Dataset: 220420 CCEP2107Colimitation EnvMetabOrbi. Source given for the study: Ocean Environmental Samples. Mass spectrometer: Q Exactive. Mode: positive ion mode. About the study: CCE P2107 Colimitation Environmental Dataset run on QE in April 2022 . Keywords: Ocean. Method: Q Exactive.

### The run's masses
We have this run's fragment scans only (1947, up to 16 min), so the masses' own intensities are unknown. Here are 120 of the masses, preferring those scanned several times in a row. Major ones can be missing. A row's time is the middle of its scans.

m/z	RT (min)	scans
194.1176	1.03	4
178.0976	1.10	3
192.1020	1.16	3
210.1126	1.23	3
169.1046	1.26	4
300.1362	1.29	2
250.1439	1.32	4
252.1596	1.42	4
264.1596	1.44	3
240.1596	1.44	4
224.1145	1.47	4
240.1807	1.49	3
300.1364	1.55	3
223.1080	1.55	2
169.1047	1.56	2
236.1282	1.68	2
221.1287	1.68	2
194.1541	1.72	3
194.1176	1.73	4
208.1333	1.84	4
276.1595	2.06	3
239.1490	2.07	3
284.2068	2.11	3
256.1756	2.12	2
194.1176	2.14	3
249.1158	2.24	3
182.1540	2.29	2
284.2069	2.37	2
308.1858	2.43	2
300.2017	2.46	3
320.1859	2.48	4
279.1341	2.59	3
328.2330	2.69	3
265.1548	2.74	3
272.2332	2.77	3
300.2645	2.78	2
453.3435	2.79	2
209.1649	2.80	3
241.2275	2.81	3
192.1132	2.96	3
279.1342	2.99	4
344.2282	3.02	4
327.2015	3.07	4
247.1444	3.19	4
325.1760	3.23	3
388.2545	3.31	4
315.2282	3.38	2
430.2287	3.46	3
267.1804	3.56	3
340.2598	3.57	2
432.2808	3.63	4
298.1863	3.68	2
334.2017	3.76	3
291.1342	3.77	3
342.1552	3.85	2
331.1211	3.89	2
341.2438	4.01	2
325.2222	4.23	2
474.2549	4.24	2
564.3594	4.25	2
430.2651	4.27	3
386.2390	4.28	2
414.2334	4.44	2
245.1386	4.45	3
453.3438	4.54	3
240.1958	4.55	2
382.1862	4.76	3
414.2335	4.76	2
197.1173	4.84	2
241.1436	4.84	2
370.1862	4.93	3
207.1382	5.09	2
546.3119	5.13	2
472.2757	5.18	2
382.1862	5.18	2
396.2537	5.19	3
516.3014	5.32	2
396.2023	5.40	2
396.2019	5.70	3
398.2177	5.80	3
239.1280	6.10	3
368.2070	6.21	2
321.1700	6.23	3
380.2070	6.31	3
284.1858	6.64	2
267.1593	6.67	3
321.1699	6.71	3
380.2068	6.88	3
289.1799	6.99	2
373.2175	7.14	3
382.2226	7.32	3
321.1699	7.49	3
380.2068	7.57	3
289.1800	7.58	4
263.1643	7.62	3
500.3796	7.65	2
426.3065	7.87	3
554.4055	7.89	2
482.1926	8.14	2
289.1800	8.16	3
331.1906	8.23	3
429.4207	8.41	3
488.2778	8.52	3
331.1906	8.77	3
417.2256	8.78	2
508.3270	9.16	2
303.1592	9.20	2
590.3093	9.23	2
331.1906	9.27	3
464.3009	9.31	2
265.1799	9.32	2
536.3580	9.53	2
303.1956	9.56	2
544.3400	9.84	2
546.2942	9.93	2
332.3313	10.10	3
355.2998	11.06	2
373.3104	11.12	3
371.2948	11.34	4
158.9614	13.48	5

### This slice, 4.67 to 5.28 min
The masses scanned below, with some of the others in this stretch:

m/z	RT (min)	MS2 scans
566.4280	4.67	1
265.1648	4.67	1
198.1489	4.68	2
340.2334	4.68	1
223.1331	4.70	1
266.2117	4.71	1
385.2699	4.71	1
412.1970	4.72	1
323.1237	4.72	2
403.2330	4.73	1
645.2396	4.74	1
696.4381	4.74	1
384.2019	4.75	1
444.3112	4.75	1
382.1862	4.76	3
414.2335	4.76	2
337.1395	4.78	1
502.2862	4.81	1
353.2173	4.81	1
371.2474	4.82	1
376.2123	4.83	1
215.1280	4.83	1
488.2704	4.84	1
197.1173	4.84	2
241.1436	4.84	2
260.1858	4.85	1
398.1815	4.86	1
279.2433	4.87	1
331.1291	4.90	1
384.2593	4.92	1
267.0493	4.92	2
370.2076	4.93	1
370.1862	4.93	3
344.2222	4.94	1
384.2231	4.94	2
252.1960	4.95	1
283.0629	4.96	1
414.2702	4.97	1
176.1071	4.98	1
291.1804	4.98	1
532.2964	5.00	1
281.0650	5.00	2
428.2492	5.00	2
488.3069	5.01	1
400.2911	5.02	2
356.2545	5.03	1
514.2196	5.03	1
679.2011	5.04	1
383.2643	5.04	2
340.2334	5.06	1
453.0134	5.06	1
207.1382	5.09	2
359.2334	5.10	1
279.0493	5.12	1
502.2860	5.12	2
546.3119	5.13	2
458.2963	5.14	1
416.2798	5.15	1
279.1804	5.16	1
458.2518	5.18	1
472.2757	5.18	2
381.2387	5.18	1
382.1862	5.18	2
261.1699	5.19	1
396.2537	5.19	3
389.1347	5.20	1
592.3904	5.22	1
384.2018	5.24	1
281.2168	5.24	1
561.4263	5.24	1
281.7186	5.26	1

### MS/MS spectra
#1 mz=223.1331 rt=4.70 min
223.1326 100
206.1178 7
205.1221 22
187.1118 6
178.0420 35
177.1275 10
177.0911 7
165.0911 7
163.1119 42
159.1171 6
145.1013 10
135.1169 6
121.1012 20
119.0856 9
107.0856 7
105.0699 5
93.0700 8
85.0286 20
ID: Ion C13H19O3+, likely [M+H]+ of C13H18O3; structure open. Estimated probability 0.79.
Peak formulas, by exact mass:
- 85.0286 C4H5O2+
- 93.0700 C7H9+
- 105.0699 C8H9+
- 107.0856 C8H11+
- 119.0856 C9H11+
- 135.1169 C10H15+ (loss of C3H4O3)
- 145.1013 C11H13+ (loss of C2H6O3)
- 159.1171 C12H15+ (loss of CH2O2 + H2O)
- 163.1119 C11H15O+ (loss of C2H4O2)
- 165.0911 C10H13O2+ (loss of C3H6O)
- 177.0911 C11H13O2+ (loss of C2H6O)
- 177.1275 C12H17O+ (loss of CH2O2)
- 187.1118 C13H15O+ (loss of 2 H2O)
- 205.1221 C13H17O2+ (loss of H2O)
- 223.1326 precursor

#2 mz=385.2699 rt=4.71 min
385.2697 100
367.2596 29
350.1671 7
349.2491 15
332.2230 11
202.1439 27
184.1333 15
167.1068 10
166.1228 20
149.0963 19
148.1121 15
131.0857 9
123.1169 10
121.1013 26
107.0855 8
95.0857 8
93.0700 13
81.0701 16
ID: Tentative composition C20H37N2O5+. Estimated probability 0.72.
Peak formulas, by exact mass:
- 81.0701 C6H9+
- 93.0700 C7H9+
- 95.0857 C7H11+
- 107.0855 C8H11+
- 123.1169 C9H15+
- 131.0857 C10H11+
- 148.1121 C10H14N+
- 149.0963 C10H13O+
- 166.1228 C10H16NO+
- 167.1068 C10H15O2+
- 184.1333 C10H18NO2+
- 202.1439 C10H20NO3+
- 332.2230 C20H30NO3+ (loss of 2 H2O + NH3)
- 349.2491 C20H33N2O3+ (loss of 2 H2O)
- 367.2596 C20H35N2O4+ (loss of H2O)
- 385.2697 precursor

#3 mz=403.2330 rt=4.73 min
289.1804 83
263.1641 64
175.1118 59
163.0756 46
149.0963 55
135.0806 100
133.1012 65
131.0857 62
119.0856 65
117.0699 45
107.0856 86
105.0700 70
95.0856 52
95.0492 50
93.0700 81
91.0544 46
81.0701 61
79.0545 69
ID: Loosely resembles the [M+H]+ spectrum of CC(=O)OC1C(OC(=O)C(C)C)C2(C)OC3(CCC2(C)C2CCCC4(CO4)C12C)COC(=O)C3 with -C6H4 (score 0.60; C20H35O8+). Formula candidates: C20H35O8+ 0.86. The first would be C20H34O8 as [M+H]+. Assuming C20H35O8+: assigned ions: 289.1804 C18H25O3+, 175.1118 C12H15O+, 163.0756 C10H11O2+, 149.0963 C10H13O+, 135.0806 C9H11O+, 133.1012 C10H13+, 131.0857 C10H11+, 119.0856 C9H11+, 117.0699 C9H9+, 107.0856 C8H11+, 105.0700 C8H9+, 95.0856 C7H11+, 95.0492 C6H7O+, 93.0700 C7H9+, 91.0544 C7H7+, 81.0701 C6H9+, 79.0545 C6H7+.

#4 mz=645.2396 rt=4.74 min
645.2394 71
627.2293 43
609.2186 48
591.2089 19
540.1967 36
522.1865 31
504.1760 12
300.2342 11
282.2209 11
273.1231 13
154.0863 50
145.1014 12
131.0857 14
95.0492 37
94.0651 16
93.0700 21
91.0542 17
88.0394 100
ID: Ion C29H32F3N8O6+; neutral C29H31F3N8O6, RDBE 17; structure open.
Peak formulas, by exact mass:
- 88.0394 C3H6NO2+
- 91.0542 C7H7+
- 93.0700 C7H9+
- 94.0651 C6H8N+
- 95.0492 C6H7O+
- 131.0857 C10H11+
- 145.1014 C11H13+
- 154.0863 C8H12NO2+
- 540.1967 C26H25F3N7O3+
- 591.2089 C29H26F3N8O3+ (loss of 3 H2O)
- 609.2186 C29H28F3N8O4+ (loss of 2 H2O)
- 627.2293 C29H30F3N8O5+ (loss of H2O)
- 645.2394 precursor

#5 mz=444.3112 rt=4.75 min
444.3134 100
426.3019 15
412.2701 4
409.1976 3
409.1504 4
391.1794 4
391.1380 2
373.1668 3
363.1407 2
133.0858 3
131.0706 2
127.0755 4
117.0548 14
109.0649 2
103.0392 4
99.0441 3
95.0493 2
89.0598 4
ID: Tentative composition C27H42NO4+. Estimated probability 0.59.
Peak formulas, by exact mass:
- 95.0493 C6H7O+
- 99.0441 C5H7O2+
- 103.0392 C4H7O3+
- 109.0649 C7H9O+
- 117.0548 C5H9O3+
- 127.0755 C7H11O2+
- 131.0706 C6H11O3+
- 426.3019 C27H40NO3+ (loss of H2O)
- 444.3134 precursor

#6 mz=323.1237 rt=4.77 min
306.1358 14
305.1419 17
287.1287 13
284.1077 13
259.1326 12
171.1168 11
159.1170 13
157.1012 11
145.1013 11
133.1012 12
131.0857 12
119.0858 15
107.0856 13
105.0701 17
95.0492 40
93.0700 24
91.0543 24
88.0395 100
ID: Tentative composition C15H19N2O6+. This spectrum alone may not be enough to confirm it. Estimated probability 0.60.
Peak formulas, by exact mass:
- 88.0395 C3H6NO2+
- 91.0543 C7H7+
- 93.0700 C7H9+
- 95.0492 C6H7O+
- 105.0701 C8H9+
- 107.0856 C8H11+
- 119.0858 C9H11+
- 131.0857 C10H11+
- 133.1012 C10H13+
- 145.1013 C11H13+
- 157.1012 C12H13+
- 159.1170 C12H15+
- 171.1168 C13H15+

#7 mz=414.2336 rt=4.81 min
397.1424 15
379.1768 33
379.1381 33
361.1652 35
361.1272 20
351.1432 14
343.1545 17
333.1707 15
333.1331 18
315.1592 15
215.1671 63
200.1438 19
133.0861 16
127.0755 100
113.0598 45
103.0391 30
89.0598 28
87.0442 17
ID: Tentative composition C17H36NO10+. Estimated probability 0.52.
Peak formulas, by exact mass:
- 87.0442 C4H7O2+
- 89.0598 C4H9O2+
- 103.0391 C4H7O3+
- 113.0598 C6H9O2+
- 127.0755 C7H11O2+
- 133.0861 C6H13O3+
- 200.1438 C14H18N+
- 215.1671 C15H21N+•

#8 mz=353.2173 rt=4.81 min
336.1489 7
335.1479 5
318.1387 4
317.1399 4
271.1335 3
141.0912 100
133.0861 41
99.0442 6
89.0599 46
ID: Ion C16H33O8+, likely [M+H]+ of C16H32O8; structure open. Estimated probability 0.95.
Peak formulas, by exact mass:
- 89.0599 C4H9O2+
- 99.0442 C5H7O2+
- 133.0861 C6H13O3+
- 141.0912 C8H13O2+

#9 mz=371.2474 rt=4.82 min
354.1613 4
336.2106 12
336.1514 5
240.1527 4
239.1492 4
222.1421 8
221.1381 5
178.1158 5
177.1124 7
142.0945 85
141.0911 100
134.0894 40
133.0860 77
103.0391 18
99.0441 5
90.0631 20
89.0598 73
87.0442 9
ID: Ion C16H36NO8+, likely [M+NH4]+ of C16H32O8; structure open. What was isolated is the M+1 isotope of that ion. Estimated probability 0.76.

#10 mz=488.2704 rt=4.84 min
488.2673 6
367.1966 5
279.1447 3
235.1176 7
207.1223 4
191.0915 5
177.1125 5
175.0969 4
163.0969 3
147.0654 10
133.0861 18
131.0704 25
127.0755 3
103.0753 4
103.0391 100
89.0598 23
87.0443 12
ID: Ion C20H42NO12+, likely [M+NH4]+ of C20H38O12; structure open. Estimated probability 0.93. Likely class: Carboxylic acids and derivatives.
Ranked candidates for C20H38O12 [M+NH4]+:
- COC(=O)CCOCCOCCOCCOCCOCCOCCOCCOCC(=O)O: 24%
- CC(=O)OCCOCCOCCOCCOCCOCCOCCOCCOCC(=O)O: 17%
- O=CCOCCOCCOCCOCCOCCOCCOCCOCCOCC(=O)O (in silico): 3%
- other: 56%
Peak formulas, by exact mass:
- 87.0443 C4H7O2+
- 89.0598 C4H9O2+
- 103.0391 C4H7O3+
- 131.0704 C6H11O3+
- 133.0861 C6H13O3+
- 147.0654 C6H11O4+
- 177.1125 C8H17O4+
- 191.0915 C8H15O5+
- 207.1223 C9H19O5+
- 235.1176 C10H19O6+
- 367.1966 C16H31O9+
- 488.2673 precursor

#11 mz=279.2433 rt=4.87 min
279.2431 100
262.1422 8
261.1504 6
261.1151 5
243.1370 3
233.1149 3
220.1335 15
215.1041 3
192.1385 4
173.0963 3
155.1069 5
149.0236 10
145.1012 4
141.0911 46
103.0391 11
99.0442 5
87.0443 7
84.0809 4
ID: Small ions: 84.0809 C5H10N+.

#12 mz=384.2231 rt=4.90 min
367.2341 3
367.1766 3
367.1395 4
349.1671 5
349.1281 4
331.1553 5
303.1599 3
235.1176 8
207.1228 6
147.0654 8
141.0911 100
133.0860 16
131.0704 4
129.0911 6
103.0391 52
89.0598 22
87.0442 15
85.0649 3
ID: Ion C16H34NO9+, likely [M+NH4]+ of C16H30O9; structure open. Estimated probability 0.90.
Peak formulas, by exact mass:
- 87.0442 C4H7O2+
- 89.0598 C4H9O2+
- 103.0391 C4H7O3+
- 129.0911 C7H13O2+
- 131.0704 C6H11O3+
- 133.0860 C6H13O3+
- 141.0911 C8H13O2+
- 147.0654 C6H11O4+
- 207.1228 C9H19O5+
- 235.1176 C10H19O6+

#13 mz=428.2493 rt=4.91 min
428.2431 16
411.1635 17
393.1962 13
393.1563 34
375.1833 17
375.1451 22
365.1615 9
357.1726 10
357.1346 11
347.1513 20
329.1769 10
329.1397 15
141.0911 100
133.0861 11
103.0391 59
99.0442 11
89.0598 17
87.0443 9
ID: Ion C18H38NO10+, likely [M+NH4]+ of C18H34O10; structure open. Estimated probability 0.87.
Peak formulas, by exact mass:
- 87.0443 C4H7O2+
- 89.0598 C4H9O2+
- 99.0442 C5H7O2+
- 103.0391 C4H7O3+
- 133.0861 C6H13O3+
- 141.0911 C8H13O2+

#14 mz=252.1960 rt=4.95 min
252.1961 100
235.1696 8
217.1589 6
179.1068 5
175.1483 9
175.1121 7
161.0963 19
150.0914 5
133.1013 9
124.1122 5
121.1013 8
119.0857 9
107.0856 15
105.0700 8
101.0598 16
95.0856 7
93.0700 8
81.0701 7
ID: The ion is C15H26NO2+. Estimated probability 0.99.
Peak formulas, by exact mass:
- 81.0701 C6H9+
- 93.0700 C7H9+
- 95.0856 C7H11+
- 101.0598 C5H9O2+
- 105.0700 C8H9+
- 107.0856 C8H11+
- 119.0857 C9H11+
- 124.1122 C8H14N+
- 133.1013 C10H13+
- 150.0914 C9H12NO+
- 175.1121 C12H15O+
- 175.1483 C13H19+ (loss of C2H7NO2)
- 179.1068 C11H15O2+ (loss of C4H11N)
- 217.1589 C15H21O+ (loss of H2O + NH3)
- 235.1696 C15H23O2+ (loss of NH3)
- 252.1961 precursor

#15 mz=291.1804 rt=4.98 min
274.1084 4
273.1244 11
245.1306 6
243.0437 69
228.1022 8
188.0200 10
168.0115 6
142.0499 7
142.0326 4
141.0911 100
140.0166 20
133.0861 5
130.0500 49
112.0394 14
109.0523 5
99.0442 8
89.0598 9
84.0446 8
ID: Tentative composition C14H27O6+. This ion alone may not settle the call. Much of the strong signal is not assigned to this ion.

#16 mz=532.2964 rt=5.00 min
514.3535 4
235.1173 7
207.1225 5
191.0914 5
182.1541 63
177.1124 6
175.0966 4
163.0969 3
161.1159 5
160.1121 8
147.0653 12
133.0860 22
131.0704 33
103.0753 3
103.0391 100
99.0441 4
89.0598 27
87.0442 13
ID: The ion is C22H46NO13+. Estimated probability 0.98. Likely class: Carboxylic acids and derivatives.
Peak formulas, by exact mass:
- 87.0442 C4H7O2+
- 89.0598 C4H9O2+
- 103.0391 C4H7O3+
- 131.0704 C6H11O3+
- 133.0860 C6H13O3+
- 147.0653 C6H11O4+
- 160.1121 C11H14N+
- 175.0966 C8H15O4+
- 177.1124 C8H17O4+
- 182.1541 C11H20NO+
- 191.0914 C8H15O5+
- 207.1225 C9H19O5+
- 235.1173 C10H19O6+

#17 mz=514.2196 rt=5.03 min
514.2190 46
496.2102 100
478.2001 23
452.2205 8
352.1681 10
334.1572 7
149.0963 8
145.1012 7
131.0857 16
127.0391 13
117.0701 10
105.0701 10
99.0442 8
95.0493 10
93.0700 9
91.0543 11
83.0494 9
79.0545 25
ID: Formula candidates: C24H37NO9P+ 0.53; C26H37KNO7+ 0.10; C29H33NNaO6+ 0.08. The first would be C24H36NO9P as [M+H]+. Assuming C24H37NO9P+: assigned product ions: 496.2102 C24H35NO8P+, 478.2001 C24H33NO7P+, 452.2205 C23H35NO6P+, 352.1681 C18H27NO4P+, 334.1572 C18H25NO3P+, 149.0963 C10H13O+, 145.1012 C11H13+, 131.0857 C10H11+, 127.0391 C6H7O3+, 117.0701 C9H9+, 105.0701 C8H9+, 99.0442 C5H7O2+, 95.0493 C6H7O+, 93.0700 C7H9+, 91.0543 C7H7+, 83.0494 C5H7O+, 79.0545 C6H7+. Losses from the precursor: H2O to 496.2102.

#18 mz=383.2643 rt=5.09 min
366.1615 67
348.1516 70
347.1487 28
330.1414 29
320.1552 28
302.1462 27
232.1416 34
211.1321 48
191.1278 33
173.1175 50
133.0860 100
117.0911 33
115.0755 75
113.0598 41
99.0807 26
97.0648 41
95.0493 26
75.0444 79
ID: Ion C18H39O8+, likely [M+H]+ of C18H38O8; structure open. Estimated probability 0.88.
Peak formulas, by exact mass:
- 75.0444 C3H7O2+
- 95.0493 C6H7O+
- 97.0648 C6H9O+
- 99.0807 C6H11O+
- 113.0598 C6H9O2+
- 115.0755 C6H11O2+
- 117.0911 C6H13O2+
- 133.0860 C6H13O3+
- 173.1175 C9H17O3+
- 191.1278 C9H19O4+

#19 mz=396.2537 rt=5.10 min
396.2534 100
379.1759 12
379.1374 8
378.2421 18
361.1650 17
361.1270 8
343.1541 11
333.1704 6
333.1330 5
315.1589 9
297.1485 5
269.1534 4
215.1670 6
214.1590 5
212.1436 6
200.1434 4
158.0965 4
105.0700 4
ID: The ion is C25H34NO3+. A better scan would help confirm this. Estimated probability 0.98.
Peak formulas, by exact mass:
- 105.0700 C8H9+
- 158.0965 C11H12N+
- 200.1434 C14H18N+
- 212.1436 C15H18N+
- 214.1590 C15H20N+
- 215.1670 C15H21N+•
- 269.1534 C18H21O2+
- 297.1485 C19H21O3+ (loss of C6H13N)
- 378.2421 C25H32NO2+ (loss of H2O)
- 396.2534 precursor

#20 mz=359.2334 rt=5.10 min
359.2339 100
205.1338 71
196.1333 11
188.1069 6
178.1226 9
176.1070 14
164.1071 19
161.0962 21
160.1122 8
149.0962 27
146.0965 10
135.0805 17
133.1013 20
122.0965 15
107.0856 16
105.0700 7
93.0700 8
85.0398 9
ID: The ion is C21H31N2O3+. Estimated probability 0.93.
Peak formulas, by exact mass:
- 85.0398 C3H5N2O+
- 93.0700 C7H9+
- 105.0700 C8H9+
- 107.0856 C8H11+
- 122.0965 C8H12N+
- 133.1013 C10H13+
- 135.0805 C9H11O+
- 146.0965 C10H12N+
- 149.0962 C10H13O+
- 160.1122 C11H14N+
- 161.0962 C11H13O+
- 164.1071 C10H14NO+
- 176.1070 C11H14NO+
- 178.1226 C11H16NO+
- 188.1069 C12H14NO+
- 196.1333 C11H18NO2+
- 205.1338 C12H17N2O+
- 359.2339 precursor

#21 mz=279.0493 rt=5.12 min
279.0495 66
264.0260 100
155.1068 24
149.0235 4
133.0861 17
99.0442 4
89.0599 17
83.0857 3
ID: Formula candidates: C13H11O7+ 0.36. Small ions: 89.0599 C4H9O2+.

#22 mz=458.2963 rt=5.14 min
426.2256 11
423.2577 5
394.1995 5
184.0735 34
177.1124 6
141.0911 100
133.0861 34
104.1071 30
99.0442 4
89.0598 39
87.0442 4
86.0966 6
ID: Formula candidates: C20H44NO10+ 0.73. Assuming C20H44NO10+: fragments: 177.1124 C8H17O4+, 141.0911 C8H13O2+, 133.0861 C6H13O3+, 89.0598 C4H9O2+.

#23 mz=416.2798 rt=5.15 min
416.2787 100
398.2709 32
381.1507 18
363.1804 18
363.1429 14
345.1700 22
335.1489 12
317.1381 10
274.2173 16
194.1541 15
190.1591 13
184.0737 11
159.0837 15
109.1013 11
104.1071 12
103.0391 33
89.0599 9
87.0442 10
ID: Small ions: 109.1013 C8H13+, 104.1071 C5H14NO+, 103.0391 C4H7O3+, 89.0599 C4H9O2+, 87.0442 C4H7O2+.

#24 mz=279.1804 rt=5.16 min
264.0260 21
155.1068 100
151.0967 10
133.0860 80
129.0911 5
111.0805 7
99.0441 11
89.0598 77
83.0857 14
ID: Tentative composition C13H27O6+. Estimated probability 0.56.
Peak formulas, by exact mass:
- 83.0857 C6H11+
- 89.0598 C4H9O2+
- 99.0441 C5H7O2+
- 111.0805 C7H11O+
- 129.0911 C7H13O2+
- 133.0860 C6H13O3+
- 151.0967 C6H15O4+

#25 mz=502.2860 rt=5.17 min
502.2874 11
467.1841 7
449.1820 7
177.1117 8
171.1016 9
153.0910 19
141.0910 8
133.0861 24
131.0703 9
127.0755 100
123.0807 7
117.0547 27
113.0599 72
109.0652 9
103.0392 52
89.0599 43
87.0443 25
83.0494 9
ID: Tentative composition C21H44NO12+. Estimated probability 0.57.
Ranked candidates for C21H40O12 [M+NH4]+:
- COCC(OC)C(OC1OC(COC)C(OC)C(OC)C1OC)C(OC)C(OC)C(=O)OC: 13%
- COCC1OC(OCC(OC)C(OC)C(OC)C(OC)C(=O)OC)C(OC)C(OC)C1OC: 7%
- other: 80%
Peak formulas, by exact mass:
- 83.0494 C5H7O+
- 87.0443 C4H7O2+
- 89.0599 C4H9O2+
- 103.0392 C4H7O3+
- 109.0652 C7H9O+
- 113.0599 C6H9O2+
- 117.0547 C5H9O3+
- 123.0807 C8H11O+
- 127.0755 C7H11O2+
- 131.0703 C6H11O3+
- 133.0861 C6H13O3+
- 141.0910 C8H13O2+
- 153.0910 C9H13O2+
- 171.1016 C9H15O3+
- 177.1117 C8H17O4+
- 502.2874 precursor

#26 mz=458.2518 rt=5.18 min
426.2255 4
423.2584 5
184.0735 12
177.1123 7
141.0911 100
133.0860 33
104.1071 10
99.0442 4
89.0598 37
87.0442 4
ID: Formula candidates: C19H41NO9P+ 0.26; C24H37NNaO6+ 0.15. Small ions: 141.0911 C8H13O2+, 133.0860 C6H13O3+, 104.1071 C5H14NO+, 89.0598 C4H9O2+.

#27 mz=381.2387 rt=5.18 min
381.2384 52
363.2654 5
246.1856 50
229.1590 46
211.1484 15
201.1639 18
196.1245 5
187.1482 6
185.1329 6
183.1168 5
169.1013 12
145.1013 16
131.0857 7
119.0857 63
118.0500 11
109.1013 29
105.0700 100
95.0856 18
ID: Formula candidates: C20H33N2O5+ 0.67. Assuming C20H33N2O5+: fragments: 246.1856 C16H24NO+, 229.1590 C16H21O+, 201.1639 C15H21+, 187.1482 C14H19+, 185.1329 C14H17+, 183.1168 C14H15+, 169.1013 C13H13+, 145.1013 C11H13+, 131.0857 C10H11+, 119.0857 C9H11+, 118.0500 C4H8NO3+, 109.1013 C8H13+, 105.0700 C8H9+, 95.0856 C7H11+.

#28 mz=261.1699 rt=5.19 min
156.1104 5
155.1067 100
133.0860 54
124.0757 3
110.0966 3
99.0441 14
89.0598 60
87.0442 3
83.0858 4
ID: Ion C13H25O5+, likely [M+H]+ of C13H24O5; structure open. Estimated probability 0.85.
Peak formulas, by exact mass:
- 89.0598 C4H9O2+
- 99.0441 C5H7O2+
- 133.0860 C6H13O3+
- 155.1067 C9H15O2+

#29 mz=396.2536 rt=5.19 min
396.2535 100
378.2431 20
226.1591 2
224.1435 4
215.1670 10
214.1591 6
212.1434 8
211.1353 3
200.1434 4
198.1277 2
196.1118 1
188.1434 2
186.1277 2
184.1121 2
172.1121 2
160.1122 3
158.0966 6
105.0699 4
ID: Ion C25H34NO3+, likely [M+H]+ of C25H33NO3; structure open. Estimated probability 0.72.
Peak formulas, by exact mass:
- 105.0699 C8H9+
- 158.0966 C11H12N+
- 160.1122 C11H14N+
- 172.1121 C12H14N+
- 184.1121 C13H14N+
- 186.1277 C13H16N+
- 188.1434 C13H18N+
- 196.1118 C14H14N+
- 198.1277 C14H16N+
- 200.1434 C14H18N+
- 211.1353 C15H17N+•
- 212.1434 C15H18N+
- 214.1591 C15H20N+
- 215.1670 C15H21N+•
- 224.1435 C16H18N+
- 226.1591 C16H20N+
- 378.2431 C25H32NO2+ (loss of H2O)
- 396.2535 precursor

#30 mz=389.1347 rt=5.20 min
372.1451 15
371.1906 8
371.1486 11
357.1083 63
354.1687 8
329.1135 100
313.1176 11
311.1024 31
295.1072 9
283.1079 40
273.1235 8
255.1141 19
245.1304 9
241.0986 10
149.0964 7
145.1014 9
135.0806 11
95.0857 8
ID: Tentative composition C19H21N2O7+. Estimated probability 0.61.
Peak formulas, by exact mass:
- 95.0857 C7H11+
- 135.0806 C9H11O+
- 145.1014 C11H13+
- 149.0964 C10H13O+
- 273.1235 C15H17N2O3+
- 283.1079 C16H15N2O3+
- 295.1072 C17H15N2O3+ (loss of C2H6O4)
- 311.1024 C17H15N2O4+ (loss of C2H6O3)
- 313.1176 C17H17N2O4+ (loss of C2H4O3)
- 329.1135 C17H17N2O5+ (loss of C2H4O2)
- 357.1083 C18H17N2O6+ (loss of CH4O)

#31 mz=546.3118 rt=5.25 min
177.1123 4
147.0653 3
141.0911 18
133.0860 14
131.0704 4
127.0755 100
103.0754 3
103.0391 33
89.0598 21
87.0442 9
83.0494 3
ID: Ion C23H48NO13+, likely [M+NH4]+ of C23H44O13; structure open. Estimated probability 0.97.
Peak formulas, by exact mass:
- 87.0442 C4H7O2+
- 89.0598 C4H9O2+
- 103.0391 C4H7O3+
- 127.0755 C7H11O2+
- 133.0860 C6H13O3+
- 141.0911 C8H13O2+

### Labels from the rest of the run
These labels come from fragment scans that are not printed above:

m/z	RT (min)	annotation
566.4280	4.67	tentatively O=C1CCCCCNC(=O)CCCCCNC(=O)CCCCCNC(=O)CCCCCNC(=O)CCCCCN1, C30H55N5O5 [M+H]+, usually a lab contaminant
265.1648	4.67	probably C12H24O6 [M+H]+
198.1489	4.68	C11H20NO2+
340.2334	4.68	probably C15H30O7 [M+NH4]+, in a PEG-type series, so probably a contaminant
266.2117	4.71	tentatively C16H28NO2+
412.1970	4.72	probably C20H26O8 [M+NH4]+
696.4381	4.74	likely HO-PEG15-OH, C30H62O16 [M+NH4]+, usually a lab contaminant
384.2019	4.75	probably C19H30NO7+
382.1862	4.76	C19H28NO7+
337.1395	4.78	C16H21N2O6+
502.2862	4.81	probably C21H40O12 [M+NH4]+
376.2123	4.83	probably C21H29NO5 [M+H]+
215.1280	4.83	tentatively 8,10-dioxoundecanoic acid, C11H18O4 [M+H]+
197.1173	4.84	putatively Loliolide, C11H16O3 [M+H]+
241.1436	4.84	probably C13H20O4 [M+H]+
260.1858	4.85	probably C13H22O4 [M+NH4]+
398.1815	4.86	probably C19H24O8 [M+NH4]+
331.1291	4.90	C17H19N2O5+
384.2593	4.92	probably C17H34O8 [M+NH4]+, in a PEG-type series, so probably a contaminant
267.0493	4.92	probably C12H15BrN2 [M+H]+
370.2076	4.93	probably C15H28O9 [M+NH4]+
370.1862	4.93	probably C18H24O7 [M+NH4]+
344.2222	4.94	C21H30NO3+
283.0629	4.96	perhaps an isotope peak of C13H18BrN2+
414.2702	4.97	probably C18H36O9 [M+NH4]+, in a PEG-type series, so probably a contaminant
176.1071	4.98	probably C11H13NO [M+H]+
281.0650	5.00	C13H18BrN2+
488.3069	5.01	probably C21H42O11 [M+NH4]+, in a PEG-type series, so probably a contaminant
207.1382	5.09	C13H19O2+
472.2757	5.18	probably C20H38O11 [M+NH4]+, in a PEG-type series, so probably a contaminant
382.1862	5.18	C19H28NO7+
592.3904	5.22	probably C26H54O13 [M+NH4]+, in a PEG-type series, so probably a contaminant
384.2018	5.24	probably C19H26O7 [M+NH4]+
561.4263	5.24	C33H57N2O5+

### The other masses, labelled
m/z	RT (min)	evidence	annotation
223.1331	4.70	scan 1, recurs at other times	probably C13H18O3 [M+H]+ (perhaps background, or a peak's tail)
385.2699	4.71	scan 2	tentatively C20H37N2O5+
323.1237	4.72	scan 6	tentatively C15H19N2O6+
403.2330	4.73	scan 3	no label
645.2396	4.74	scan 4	C29H32F3N8O6+
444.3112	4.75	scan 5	tentatively C27H42NO4+
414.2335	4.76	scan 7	tentatively C17H36NO10+
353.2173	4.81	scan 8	probably C16H32O8 [M+H]+
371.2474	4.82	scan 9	perhaps an isotope peak of C16H36NO8+
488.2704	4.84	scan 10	probably C20H38O12 [M+NH4]+
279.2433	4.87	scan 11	no label
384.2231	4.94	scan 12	probably C16H30O9 [M+NH4]+
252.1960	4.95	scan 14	C15H26NO2+
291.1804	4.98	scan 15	tentatively C14H27O6+ (the spectrum may be mixed)
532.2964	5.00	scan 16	C22H46NO13+
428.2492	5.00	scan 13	probably C18H34O10 [M+NH4]+, in a PEG-type series, so probably a contaminant
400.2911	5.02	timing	probably [M+NH4]+ of the molecule that gives 383.2643 (C18H38O8)
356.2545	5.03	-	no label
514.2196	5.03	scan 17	no label
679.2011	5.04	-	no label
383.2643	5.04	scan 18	probably C18H38O8 [M+H]+
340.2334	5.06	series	likely an ethoxylated polymer, one of a series with steps of C2H4O
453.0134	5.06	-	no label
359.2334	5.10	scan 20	C21H31N2O3+
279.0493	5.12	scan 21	no label
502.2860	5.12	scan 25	tentatively C21H44NO12+
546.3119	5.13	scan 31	probably C23H44O13 [M+NH4]+
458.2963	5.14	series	likely an ethoxylated polymer, one of a series with steps of C2H4O
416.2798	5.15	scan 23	no label
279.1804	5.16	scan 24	tentatively C13H27O6+
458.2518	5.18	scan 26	no label
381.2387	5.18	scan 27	no label
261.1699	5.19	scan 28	probably C13H24O5 [M+H]+
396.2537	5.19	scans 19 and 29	probably C25H33NO3 [M+H]+
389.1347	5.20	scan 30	tentatively C19H21N2O7+
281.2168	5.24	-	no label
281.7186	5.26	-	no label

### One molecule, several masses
- At 5.04 min, 2 masses probably come from one molecule, C18H38O8: 383.2643 [M+H]+ and 400.2911 [M+NH4]+.